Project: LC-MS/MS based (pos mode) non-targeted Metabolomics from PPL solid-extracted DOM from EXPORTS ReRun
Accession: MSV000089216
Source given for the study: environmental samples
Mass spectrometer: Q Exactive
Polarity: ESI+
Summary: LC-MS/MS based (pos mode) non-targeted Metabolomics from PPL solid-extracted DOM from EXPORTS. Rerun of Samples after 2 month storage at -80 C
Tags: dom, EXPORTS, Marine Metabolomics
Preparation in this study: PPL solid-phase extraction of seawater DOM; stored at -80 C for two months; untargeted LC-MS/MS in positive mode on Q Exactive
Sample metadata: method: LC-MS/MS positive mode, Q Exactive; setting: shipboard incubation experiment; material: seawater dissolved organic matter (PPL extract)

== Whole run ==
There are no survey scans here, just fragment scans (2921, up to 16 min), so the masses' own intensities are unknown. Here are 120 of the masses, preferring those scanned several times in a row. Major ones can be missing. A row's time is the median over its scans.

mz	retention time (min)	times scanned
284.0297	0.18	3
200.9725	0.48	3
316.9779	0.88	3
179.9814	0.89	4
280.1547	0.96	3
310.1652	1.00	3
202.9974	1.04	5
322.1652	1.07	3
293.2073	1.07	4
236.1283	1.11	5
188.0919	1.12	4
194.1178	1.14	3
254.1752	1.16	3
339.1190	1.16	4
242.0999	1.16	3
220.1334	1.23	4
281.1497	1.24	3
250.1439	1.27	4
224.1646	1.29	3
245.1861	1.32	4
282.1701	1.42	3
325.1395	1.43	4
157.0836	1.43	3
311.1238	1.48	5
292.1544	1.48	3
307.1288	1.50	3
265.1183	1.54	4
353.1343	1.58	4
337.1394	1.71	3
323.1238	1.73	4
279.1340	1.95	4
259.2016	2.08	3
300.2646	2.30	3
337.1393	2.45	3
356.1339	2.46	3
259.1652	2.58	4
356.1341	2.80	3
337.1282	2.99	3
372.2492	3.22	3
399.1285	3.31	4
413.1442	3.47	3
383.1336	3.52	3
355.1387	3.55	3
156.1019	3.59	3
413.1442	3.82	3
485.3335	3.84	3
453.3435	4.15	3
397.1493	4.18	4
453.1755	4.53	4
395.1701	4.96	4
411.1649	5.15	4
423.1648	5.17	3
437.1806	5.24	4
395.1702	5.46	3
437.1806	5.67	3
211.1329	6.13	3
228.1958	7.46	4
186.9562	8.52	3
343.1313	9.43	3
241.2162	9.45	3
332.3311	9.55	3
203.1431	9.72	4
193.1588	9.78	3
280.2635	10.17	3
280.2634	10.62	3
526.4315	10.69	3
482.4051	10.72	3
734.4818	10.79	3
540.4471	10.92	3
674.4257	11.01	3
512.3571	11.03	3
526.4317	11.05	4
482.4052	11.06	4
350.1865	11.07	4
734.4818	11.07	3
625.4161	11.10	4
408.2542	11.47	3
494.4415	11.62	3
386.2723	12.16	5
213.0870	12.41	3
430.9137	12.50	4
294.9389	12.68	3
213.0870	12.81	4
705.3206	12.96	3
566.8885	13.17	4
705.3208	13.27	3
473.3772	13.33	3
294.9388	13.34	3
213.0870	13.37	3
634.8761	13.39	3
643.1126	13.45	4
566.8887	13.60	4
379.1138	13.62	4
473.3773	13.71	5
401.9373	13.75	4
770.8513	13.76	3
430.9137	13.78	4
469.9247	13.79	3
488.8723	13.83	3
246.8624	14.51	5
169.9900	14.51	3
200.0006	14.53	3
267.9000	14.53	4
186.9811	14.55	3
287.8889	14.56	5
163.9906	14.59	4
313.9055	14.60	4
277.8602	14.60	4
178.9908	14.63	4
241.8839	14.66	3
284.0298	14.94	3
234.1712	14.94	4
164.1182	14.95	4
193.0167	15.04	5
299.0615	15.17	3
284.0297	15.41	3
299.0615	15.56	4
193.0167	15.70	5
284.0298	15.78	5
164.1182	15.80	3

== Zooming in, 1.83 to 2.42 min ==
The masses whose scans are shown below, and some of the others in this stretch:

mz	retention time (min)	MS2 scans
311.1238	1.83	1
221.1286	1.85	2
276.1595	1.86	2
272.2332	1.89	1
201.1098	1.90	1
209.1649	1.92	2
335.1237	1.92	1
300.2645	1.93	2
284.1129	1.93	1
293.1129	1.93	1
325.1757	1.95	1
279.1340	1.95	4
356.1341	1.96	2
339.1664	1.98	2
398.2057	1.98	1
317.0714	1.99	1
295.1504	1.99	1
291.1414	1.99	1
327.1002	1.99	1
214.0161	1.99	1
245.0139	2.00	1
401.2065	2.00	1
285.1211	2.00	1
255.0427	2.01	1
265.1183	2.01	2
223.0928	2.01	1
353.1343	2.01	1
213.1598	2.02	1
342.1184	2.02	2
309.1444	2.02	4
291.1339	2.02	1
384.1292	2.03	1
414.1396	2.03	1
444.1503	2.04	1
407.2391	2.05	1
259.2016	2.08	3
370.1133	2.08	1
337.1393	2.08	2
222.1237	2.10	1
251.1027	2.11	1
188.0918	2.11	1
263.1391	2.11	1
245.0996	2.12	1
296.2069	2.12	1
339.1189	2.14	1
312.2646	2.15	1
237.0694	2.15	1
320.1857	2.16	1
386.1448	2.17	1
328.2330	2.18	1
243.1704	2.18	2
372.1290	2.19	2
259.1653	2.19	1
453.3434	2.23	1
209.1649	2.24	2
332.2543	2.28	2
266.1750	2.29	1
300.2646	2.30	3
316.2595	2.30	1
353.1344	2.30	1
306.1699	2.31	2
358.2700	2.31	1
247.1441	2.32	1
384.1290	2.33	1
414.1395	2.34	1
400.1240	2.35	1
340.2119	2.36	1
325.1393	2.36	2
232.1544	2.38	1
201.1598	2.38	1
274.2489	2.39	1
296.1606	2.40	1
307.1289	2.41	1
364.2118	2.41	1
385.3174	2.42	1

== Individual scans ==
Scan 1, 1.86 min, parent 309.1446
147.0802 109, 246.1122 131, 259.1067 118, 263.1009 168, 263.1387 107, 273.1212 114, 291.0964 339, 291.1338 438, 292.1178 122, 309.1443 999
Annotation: Likely formula C15H20N2O5 ([M+H]+, ion C15H21N2O5+).
Annotated peaks: m/z 147.0802 C10H11O+ | m/z 246.1122 C14H16NO3+ (loss of CH5NO2) | m/z 291.1338 C15H19N2O4+ (loss of H2O) | m/z 292.1178 C15H18NO5+ (loss of NH3) | m/z 309.1443 C15H21N2O5+ (precursor)

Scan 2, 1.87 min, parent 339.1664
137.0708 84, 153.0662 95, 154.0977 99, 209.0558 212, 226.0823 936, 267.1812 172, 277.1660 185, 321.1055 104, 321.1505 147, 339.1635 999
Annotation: Small ions: 154.0977 C7H12N3O+, 153.0662 C7H9N2O2+. Candidate ion formulas, none certain: C15H23N4O5+ 0.38.

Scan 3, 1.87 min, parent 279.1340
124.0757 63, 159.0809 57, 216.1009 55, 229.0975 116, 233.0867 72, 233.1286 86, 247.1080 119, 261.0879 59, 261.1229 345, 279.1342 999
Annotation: Composition C14H19N2O4+; not identified further.

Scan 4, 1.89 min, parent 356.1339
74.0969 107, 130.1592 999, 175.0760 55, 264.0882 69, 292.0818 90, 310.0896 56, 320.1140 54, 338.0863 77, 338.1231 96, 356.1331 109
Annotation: Likely formula C16H21NO8 ([M+H]+, ion C16H22NO8+).

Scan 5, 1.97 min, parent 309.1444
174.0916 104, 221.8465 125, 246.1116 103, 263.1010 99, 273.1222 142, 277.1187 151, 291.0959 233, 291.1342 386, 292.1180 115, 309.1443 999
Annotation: Likely formula C15H20N2O5 ([M+H]+, ion C15H21N2O5+).
Annotated peaks: m/z 174.0916 C11H12NO+ | m/z 277.1187 C14H17N2O4+ (loss of CH4O) | m/z 291.1342 C15H19N2O4+ (loss of H2O) | m/z 292.1180 C15H18NO5+ (loss of NH3) | m/z 309.1443 C15H21N2O5+ (precursor)

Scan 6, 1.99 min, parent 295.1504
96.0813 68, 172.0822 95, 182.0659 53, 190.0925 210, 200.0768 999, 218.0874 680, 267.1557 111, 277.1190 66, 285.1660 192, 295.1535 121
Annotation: Mass differences fit CO to 267.1557. Small ions: 96.0813 C6H10N+.

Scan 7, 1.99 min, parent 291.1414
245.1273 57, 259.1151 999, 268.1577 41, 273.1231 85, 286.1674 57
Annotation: Mass differences fit CH4O to 259.1151. Candidate ion formulas, none certain: C17H23O2S+ 0.23.

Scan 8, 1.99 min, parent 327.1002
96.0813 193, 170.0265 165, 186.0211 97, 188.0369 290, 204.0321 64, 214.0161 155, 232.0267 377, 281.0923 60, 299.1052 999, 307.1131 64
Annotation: Mass differences fit CO to 299.1052. Small ions: 96.0813 C6H10N+.

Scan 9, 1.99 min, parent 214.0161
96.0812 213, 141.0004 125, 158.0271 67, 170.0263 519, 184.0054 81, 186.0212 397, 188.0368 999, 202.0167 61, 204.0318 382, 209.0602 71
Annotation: Reads as iron adduct ion (FeC7H12NO3+).

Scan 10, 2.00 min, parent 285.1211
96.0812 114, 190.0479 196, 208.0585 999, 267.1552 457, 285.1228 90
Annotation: Composition C14H18N2NaO3+; not identified further. This ion alone may not settle the call. Some main peaks are unassigned, so the spectrum may be mixed.

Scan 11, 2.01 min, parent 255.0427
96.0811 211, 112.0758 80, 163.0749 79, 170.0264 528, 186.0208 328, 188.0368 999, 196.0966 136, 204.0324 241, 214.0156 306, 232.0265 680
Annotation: Small ions: 112.0758 C6H10NO+, 96.0811 C6H10N+.

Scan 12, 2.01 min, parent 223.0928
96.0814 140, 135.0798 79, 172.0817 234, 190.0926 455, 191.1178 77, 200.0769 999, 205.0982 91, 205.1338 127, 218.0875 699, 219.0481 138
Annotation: Unknown.

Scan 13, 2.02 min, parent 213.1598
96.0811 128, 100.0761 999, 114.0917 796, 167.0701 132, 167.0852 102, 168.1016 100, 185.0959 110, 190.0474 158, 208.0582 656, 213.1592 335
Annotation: Tentative composition C11H21N2O2+.
Annotated peaks: m/z 96.0811 C6H10N+ | m/z 100.0761 C5H10NO+ | m/z 114.0917 C6H12NO+ (loss of C5H9NO) | m/z 168.1016 C9H14NO2+ (loss of C2H7N) | m/z 213.1592 C11H21N2O2+ (precursor)

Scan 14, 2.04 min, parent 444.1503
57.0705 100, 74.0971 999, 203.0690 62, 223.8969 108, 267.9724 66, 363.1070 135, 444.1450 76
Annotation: Small ions: 74.0971 C4H12N+, 57.0705 C4H9+. Candidate ion formulas, none certain: C23H27ClN3O2S+ 0.10.

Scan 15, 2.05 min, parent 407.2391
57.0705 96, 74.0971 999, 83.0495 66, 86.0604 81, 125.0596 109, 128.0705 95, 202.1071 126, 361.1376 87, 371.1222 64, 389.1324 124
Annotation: Small ions: 128.0705 C6H10NO2+, 125.0596 C7H9O2+, 86.0604 C4H8NO+, 83.0495 C5H7O+, 74.0971 C4H12N+, 57.0705 C4H9+.

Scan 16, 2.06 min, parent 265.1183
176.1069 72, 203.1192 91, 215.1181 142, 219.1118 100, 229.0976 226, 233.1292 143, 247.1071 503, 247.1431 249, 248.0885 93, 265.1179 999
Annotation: Composition C13H17N2O4+; not identified further.

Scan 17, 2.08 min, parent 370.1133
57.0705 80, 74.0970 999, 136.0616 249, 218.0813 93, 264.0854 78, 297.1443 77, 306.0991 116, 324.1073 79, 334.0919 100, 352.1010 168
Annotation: Tentative composition C16H20NO9+. This scan alone may not settle the call.
Annotated peaks: m/z 57.0705 C4H9+ | m/z 74.0970 C4H12N+ | m/z 136.0616 C4H10NO4+ | m/z 218.0813 C12H12NO3+

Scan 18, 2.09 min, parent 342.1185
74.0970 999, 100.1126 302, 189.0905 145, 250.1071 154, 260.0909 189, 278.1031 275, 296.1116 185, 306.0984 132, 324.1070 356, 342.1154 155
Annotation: Likely formula C15H19NO8 ([M+H]+, ion C15H20NO8+).
Annotated peaks: m/z 74.0970 C4H12N+ | m/z 100.1126 C6H14N+ | m/z 250.1071 C13H16NO4+ (loss of C2H4O4) | m/z 278.1031 C14H16NO5+ (loss of CH2O2 + H2O) | m/z 306.0984 C15H16NO6+ (loss of 2 H2O) | m/z 342.1154 C15H20NO8+ (precursor)

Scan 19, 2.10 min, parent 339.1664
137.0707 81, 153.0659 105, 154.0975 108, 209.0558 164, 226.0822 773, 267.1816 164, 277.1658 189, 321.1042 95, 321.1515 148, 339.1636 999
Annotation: Candidate ion formulas, none certain: C15H23N4O5+ 0.54. Top candidate: [M+H]+ of C15H22N4O5. Under C15H23N4O5+: fragment formulas: 277.1658 C14H21N4O2+, 267.1816 C13H23N4O2+, 226.0822 C9H12N3O4+, 209.0558 C9H9N2O4+, 154.0975 C7H12N3O+, 153.0659 C7H9N2O2+, 137.0707 C7H9N2O+.

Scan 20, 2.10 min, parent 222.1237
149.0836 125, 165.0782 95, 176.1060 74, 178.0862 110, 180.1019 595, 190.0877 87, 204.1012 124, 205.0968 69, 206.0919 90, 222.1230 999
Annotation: Likely formula C11H15N3O2 ([M+H]+, ion C11H16N3O2+).
Ranked candidates for C11H15N3O2 [M+H]+: 7,8-dimethoxy-4,5-dihydro-1H-1,3-benzodiazepin-2-amine, COc1cc2c(cc1OC)NC(N)=NCC2 0.43 | 5-(3,4-dimethoxyphenyl)-4,5-dihydro-1H-imidazol-2-amine, COc1ccc(C2CN=C(N)N2)cc1OC 0.12 | 6,7-dimethoxy-N-methyl-3,4-dihydro-1H-quinazolin-2-imine, CN=C1NCc2cc(OC)c(OC)cc2N1 0.03 | other 0.42
Annotated peaks: m/z 149.0836 C9H11NO+• | m/z 165.0782 C9H11NO2+• | m/z 178.0862 C10H12NO2+ (loss of CH4N2) | m/z 180.1019 C10H14NO2+ (loss of CH2N2) | m/z 205.0968 C11H13N2O2+ (loss of NH3) | m/z 222.1230 C11H16N3O2+ (precursor)

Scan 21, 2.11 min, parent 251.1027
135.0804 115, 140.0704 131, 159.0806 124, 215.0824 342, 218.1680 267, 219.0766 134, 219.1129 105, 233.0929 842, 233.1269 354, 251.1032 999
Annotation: Composition C12H15N2O4+; not identified further.
Annotated peaks: m/z 135.0804 C9H11O+ | m/z 140.0704 C7H10NO2+ | m/z 159.0806 C11H11O+ (loss of CH4N2O3) | m/z 215.0824 C12H11N2O2+ (loss of 2 H2O) | m/z 219.0766 C11H11N2O3+ (loss of CH4O) | m/z 233.0929 C12H13N2O3+ (loss of H2O) | m/z 251.1032 C12H15N2O4+ (precursor)

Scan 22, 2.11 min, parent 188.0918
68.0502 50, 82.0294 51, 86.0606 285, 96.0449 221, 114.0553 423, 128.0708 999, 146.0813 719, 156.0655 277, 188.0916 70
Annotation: Likely formula C8H13NO4 ([M+H]+, ion C8H14NO4+).
Ranked candidates for C8H13NO4 [M+H]+: methyl (2S,4R)-1-acetyl-4-hydroxypyrrolidine-2-carboxylate, COC(=O)C1CC(O)CN1C(C)=O 0.09 | methyl (Z)-2-acetamido-4-methoxybut-2-enoate, COCC=C(NC(C)=O)C(=O)OC 0.06 | other 0.85
Annotated peaks: m/z 68.0502 C4H6N+ | m/z 82.0294 C4H4NO+ | m/z 86.0606 C4H8NO+ | m/z 96.0449 C5H6NO+ (loss of C3H8O3) | m/z 114.0553 C5H8NO2+ (loss of C3H6O2) | m/z 128.0708 C6H10NO2+ (loss of C2H4O2) | m/z 146.0813 C6H12NO3+ (loss of C2H2O) | m/z 156.0655 C7H10NO3+ (loss of CH4O) | m/z 188.0916 C8H14NO4+ (precursor)

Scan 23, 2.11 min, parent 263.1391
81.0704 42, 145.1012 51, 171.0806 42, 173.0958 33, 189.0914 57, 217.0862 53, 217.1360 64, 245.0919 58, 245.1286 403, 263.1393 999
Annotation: Composition C14H19N2O3+; not identified further. May be an in-source fragment.
Annotated peaks: m/z 81.0704 C6H9+ | m/z 145.1012 C11H13+ | m/z 171.0806 C12H11O+ (loss of C2H8N2O2) | m/z 173.0958 C12H13O+ (loss of C2H6N2O2) | m/z 189.0914 C12H13O2+ (loss of C2H6N2O) | m/z 217.0862 C13H13O3+ (loss of CH6N2) | m/z 245.1286 C14H17N2O2+ (loss of H2O) | m/z 263.1393 C14H19N2O3+ (precursor)

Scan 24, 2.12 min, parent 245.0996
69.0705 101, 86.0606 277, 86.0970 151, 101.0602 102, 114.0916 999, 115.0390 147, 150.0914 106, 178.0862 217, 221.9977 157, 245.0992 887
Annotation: Small ions: 150.0914 C9H12NO+, 114.0916 C6H12NO+, 101.0602 C5H9O2+, 86.0970 C5H12N+, 86.0606 C4H8NO+, 69.0705 C5H9+.

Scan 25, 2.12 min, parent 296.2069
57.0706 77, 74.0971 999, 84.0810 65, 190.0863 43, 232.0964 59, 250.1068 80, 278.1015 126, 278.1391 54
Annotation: Small ions: 84.0810 C5H10N+, 74.0971 C4H12N+. Candidate ion formulas, none certain: C13H30NO6+ 0.13.

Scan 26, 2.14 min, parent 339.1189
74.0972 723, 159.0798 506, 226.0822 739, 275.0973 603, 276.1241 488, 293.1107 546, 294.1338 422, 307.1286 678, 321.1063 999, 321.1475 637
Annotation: Not annotated.

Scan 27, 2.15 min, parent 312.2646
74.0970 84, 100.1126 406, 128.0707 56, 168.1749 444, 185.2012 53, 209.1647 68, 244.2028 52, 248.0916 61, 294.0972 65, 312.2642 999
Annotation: Tentative composition C17H34N3O2+.
Annotated peaks: m/z 74.0970 C4H12N+ | m/z 100.1126 C6H14N+ | m/z 128.0707 C6H10NO2+ | m/z 168.1749 C11H22N+ | m/z 185.2012 C11H25N2+ | m/z 209.1647 C12H21N2O+ | m/z 244.2028 C12H26N3O2+ (loss of C5H8) | m/z 312.2642 C17H34N3O2+ (precursor)

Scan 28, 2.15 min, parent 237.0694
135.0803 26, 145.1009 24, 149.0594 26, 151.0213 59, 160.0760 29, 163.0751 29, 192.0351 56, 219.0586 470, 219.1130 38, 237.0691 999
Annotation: Likely formula C11H12N2O2S ([M+H]+, ion C11H13N2O2S+).
Annotated peaks: m/z 135.0803 C9H11O+ | m/z 145.1009 C11H13+ (loss of N2O2S) | m/z 149.0594 C9H9O2+ (loss of C2H4N2S) | m/z 151.0213 C8H7OS+ (loss of C3H6N2O) | m/z 160.0760 C10H10NO+ (loss of CH3NOS) | m/z 163.0751 C10H11O2+ (loss of CH2N2S) | m/z 192.0351 C9H8N2OS+• | m/z 219.0586 C11H11N2OS+ (loss of H2O) | m/z 237.0691 C11H13N2O2S+ (precursor)

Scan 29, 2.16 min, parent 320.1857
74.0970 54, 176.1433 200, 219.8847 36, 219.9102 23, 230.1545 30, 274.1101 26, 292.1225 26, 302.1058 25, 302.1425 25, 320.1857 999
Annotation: Composition C18H26NO4+; not identified further.
Annotated peaks: m/z 74.0970 C4H12N+ | m/z 176.1433 C12H18N+ | m/z 230.1545 C15H20NO+ (loss of C3H6O3) | m/z 320.1857 C18H26NO4+ (precursor)

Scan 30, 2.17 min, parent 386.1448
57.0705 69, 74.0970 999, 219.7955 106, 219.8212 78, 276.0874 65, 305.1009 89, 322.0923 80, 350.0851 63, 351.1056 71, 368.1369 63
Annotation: Tentative composition C17H24NO9+.
Annotated peaks: m/z 57.0705 C4H9+ | m/z 74.0970 C4H12N+ | m/z 276.0874 C14H14NO5+ | m/z 322.0923 C15H16NO7+

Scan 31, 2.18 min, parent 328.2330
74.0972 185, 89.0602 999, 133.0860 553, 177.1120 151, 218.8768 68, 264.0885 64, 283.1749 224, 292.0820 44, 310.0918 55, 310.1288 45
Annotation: Likely formula C14H30O7 ([M+NH4]+, ion C14H34NO7+). Class: Organooxygen compounds.
Ranked candidates for C14H30O7 [M+NH4]+: CCOCCOCCOCCOCCOCCOCCO 0.48 | CCC(O)COCCOCCOCCOCCOCCO 0.03 | other 0.49
Annotated peaks: m/z 89.0602 C4H9O2+ | m/z 133.0860 C6H13O3+ | m/z 177.1120 C8H17O4+ | m/z 283.1749 C12H27O7+ (loss of C2H7N)

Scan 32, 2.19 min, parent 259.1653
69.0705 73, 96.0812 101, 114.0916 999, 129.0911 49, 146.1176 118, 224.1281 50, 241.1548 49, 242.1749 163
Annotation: Composition C12H23N2O4+; not identified further. Class: Fatty Acyls.
Annotated peaks: m/z 69.0705 C5H9+ | m/z 96.0812 C6H10N+ | m/z 114.0916 C6H12NO+ | m/z 129.0911 C7H13O2+ | m/z 146.1176 C7H16NO2+ | m/z 224.1281 C12H18NO3+ (loss of H2O + NH3) | m/z 241.1548 C12H21N2O3+ (loss of H2O)

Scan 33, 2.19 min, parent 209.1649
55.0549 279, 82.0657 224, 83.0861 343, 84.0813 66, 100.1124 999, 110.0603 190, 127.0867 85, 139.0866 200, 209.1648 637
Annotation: Composition C12H21N2O+; not identified further.
Annotated peaks: m/z 55.0549 C4H7+ | m/z 82.0657 C5H8N+ | m/z 83.0861 C6H11+ | m/z 84.0813 C5H10N+ | m/z 100.1124 C6H14N+ | m/z 110.0603 C6H8NO+ (loss of C6H13N) | m/z 127.0867 C6H11N2O+ (loss of C6H10) | m/z 139.0866 C7H11N2O+ (loss of C5H10) | m/z 209.1648 C12H21N2O+ (precursor)

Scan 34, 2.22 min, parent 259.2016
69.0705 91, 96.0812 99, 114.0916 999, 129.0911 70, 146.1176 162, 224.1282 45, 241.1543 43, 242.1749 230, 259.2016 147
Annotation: Likely formula C13H26N2O3 ([M+H]+, ion C13H27N2O3+).
Ranked candidates for C13H26N2O3 [M+H]+: methyl 6-(6-aminohexanoylamino)hexanoate, COC(=O)CCCCCNC(=O)CCCCCN (in silico) 0.14 | other 0.86
Annotated peaks: m/z 69.0705 C5H9+ | m/z 96.0812 C6H10N+ | m/z 114.0916 C6H12NO+ | m/z 129.0911 C7H13O2+ | m/z 146.1176 C7H16NO2+ | m/z 242.1749 C13H24NO3+ (loss of NH3) | m/z 259.2016 C13H27N2O3+ (precursor)

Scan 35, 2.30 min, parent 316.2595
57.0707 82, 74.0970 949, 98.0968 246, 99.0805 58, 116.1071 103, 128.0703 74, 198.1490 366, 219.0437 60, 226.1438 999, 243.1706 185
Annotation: Tentative composition C16H34N3O3+. This ion alone may not settle the call.
Annotated peaks: m/z 57.0707 C4H9+ | m/z 74.0970 C4H12N+ | m/z 98.0968 C6H12N+ | m/z 99.0805 C6H11O+ | m/z 116.1071 C6H14NO+ | m/z 128.0703 C6H10NO2+ | m/z 198.1490 C11H20NO2+ | m/z 243.1706 C12H23N2O3+ (loss of C4H11N)

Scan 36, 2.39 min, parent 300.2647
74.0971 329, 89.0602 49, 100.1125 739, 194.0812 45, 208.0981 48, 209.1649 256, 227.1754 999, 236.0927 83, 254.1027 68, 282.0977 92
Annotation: Likely formula C16H33N3O2 ([M+H]+, ion C16H34N3O2+). This scan alone may not settle the call.
Ranked candidates for C16H33N3O2 [M+H]+: CCCCNC(=O)CCCCC(=O)NCCCCCCN (in silico) 0.16 | other 0.84
Annotated peaks: m/z 74.0971 C4H12N+ | m/z 100.1125 C6H14N+ | m/z 227.1754 C12H23N2O2+ (loss of C4H11N)

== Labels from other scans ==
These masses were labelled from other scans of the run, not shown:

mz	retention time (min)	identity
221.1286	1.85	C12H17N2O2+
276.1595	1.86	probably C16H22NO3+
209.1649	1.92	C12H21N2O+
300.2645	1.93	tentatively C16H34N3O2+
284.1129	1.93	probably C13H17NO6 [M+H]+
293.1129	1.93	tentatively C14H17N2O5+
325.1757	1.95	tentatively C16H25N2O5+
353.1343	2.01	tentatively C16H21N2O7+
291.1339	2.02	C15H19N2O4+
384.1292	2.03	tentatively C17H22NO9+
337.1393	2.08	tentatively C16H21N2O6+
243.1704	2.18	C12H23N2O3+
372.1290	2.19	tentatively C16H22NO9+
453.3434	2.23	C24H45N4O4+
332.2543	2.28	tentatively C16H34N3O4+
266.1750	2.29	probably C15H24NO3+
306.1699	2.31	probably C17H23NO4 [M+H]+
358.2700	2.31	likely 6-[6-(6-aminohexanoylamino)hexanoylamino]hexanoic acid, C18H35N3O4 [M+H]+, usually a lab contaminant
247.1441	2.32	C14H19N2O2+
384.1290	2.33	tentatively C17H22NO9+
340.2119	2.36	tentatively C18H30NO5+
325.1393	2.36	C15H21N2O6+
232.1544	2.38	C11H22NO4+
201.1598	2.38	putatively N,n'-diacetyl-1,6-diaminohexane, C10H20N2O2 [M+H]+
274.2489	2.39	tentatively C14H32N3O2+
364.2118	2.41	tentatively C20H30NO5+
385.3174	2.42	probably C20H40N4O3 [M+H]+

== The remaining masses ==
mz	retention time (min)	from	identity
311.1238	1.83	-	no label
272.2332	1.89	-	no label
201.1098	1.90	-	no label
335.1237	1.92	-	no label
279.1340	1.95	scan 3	probably C14H19N2O4+
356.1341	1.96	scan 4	probably C16H21NO8 [M+H]+
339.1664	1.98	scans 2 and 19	no label
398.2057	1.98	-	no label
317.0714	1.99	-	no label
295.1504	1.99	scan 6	no label
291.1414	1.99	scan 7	no label
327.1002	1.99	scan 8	no label
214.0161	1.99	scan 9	probably an iron adduct ion
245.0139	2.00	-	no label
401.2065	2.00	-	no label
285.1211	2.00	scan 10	probably C14H18N2NaO3+ (the spectrum may be mixed)
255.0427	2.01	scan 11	no label
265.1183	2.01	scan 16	probably C13H17N2O4+
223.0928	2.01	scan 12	no label
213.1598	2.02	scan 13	tentatively C11H21N2O2+
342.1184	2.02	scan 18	probably C15H19NO8 [M+H]+
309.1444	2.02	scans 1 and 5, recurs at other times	probably C15H20N2O5 [M+H]+ (perhaps background, or a peak's tail)
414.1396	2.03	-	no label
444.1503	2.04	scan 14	no label
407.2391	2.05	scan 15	no label
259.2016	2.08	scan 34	probably C13H26N2O3 [M+H]+
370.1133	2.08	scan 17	tentatively C16H20NO9+
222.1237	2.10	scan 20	probably C11H15N3O2 [M+H]+
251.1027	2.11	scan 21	C12H15N2O4+
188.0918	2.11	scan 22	probably C8H13NO4 [M+H]+
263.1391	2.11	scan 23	C14H19N2O3+
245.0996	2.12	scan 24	no label
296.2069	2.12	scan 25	no label
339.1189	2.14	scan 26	no label
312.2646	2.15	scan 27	tentatively C17H34N3O2+
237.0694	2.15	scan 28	probably C11H12N2O2S [M+H]+
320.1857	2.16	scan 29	C18H26NO4+
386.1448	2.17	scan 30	tentatively C17H24NO9+
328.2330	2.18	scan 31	probably C14H30O7 [M+NH4]+, in a PEG-type series, so probably a contaminant
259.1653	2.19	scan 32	C12H23N2O4+
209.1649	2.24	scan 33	C12H21N2O+
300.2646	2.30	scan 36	probably C16H33N3O2 [M+H]+
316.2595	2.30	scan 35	tentatively C16H34N3O3+
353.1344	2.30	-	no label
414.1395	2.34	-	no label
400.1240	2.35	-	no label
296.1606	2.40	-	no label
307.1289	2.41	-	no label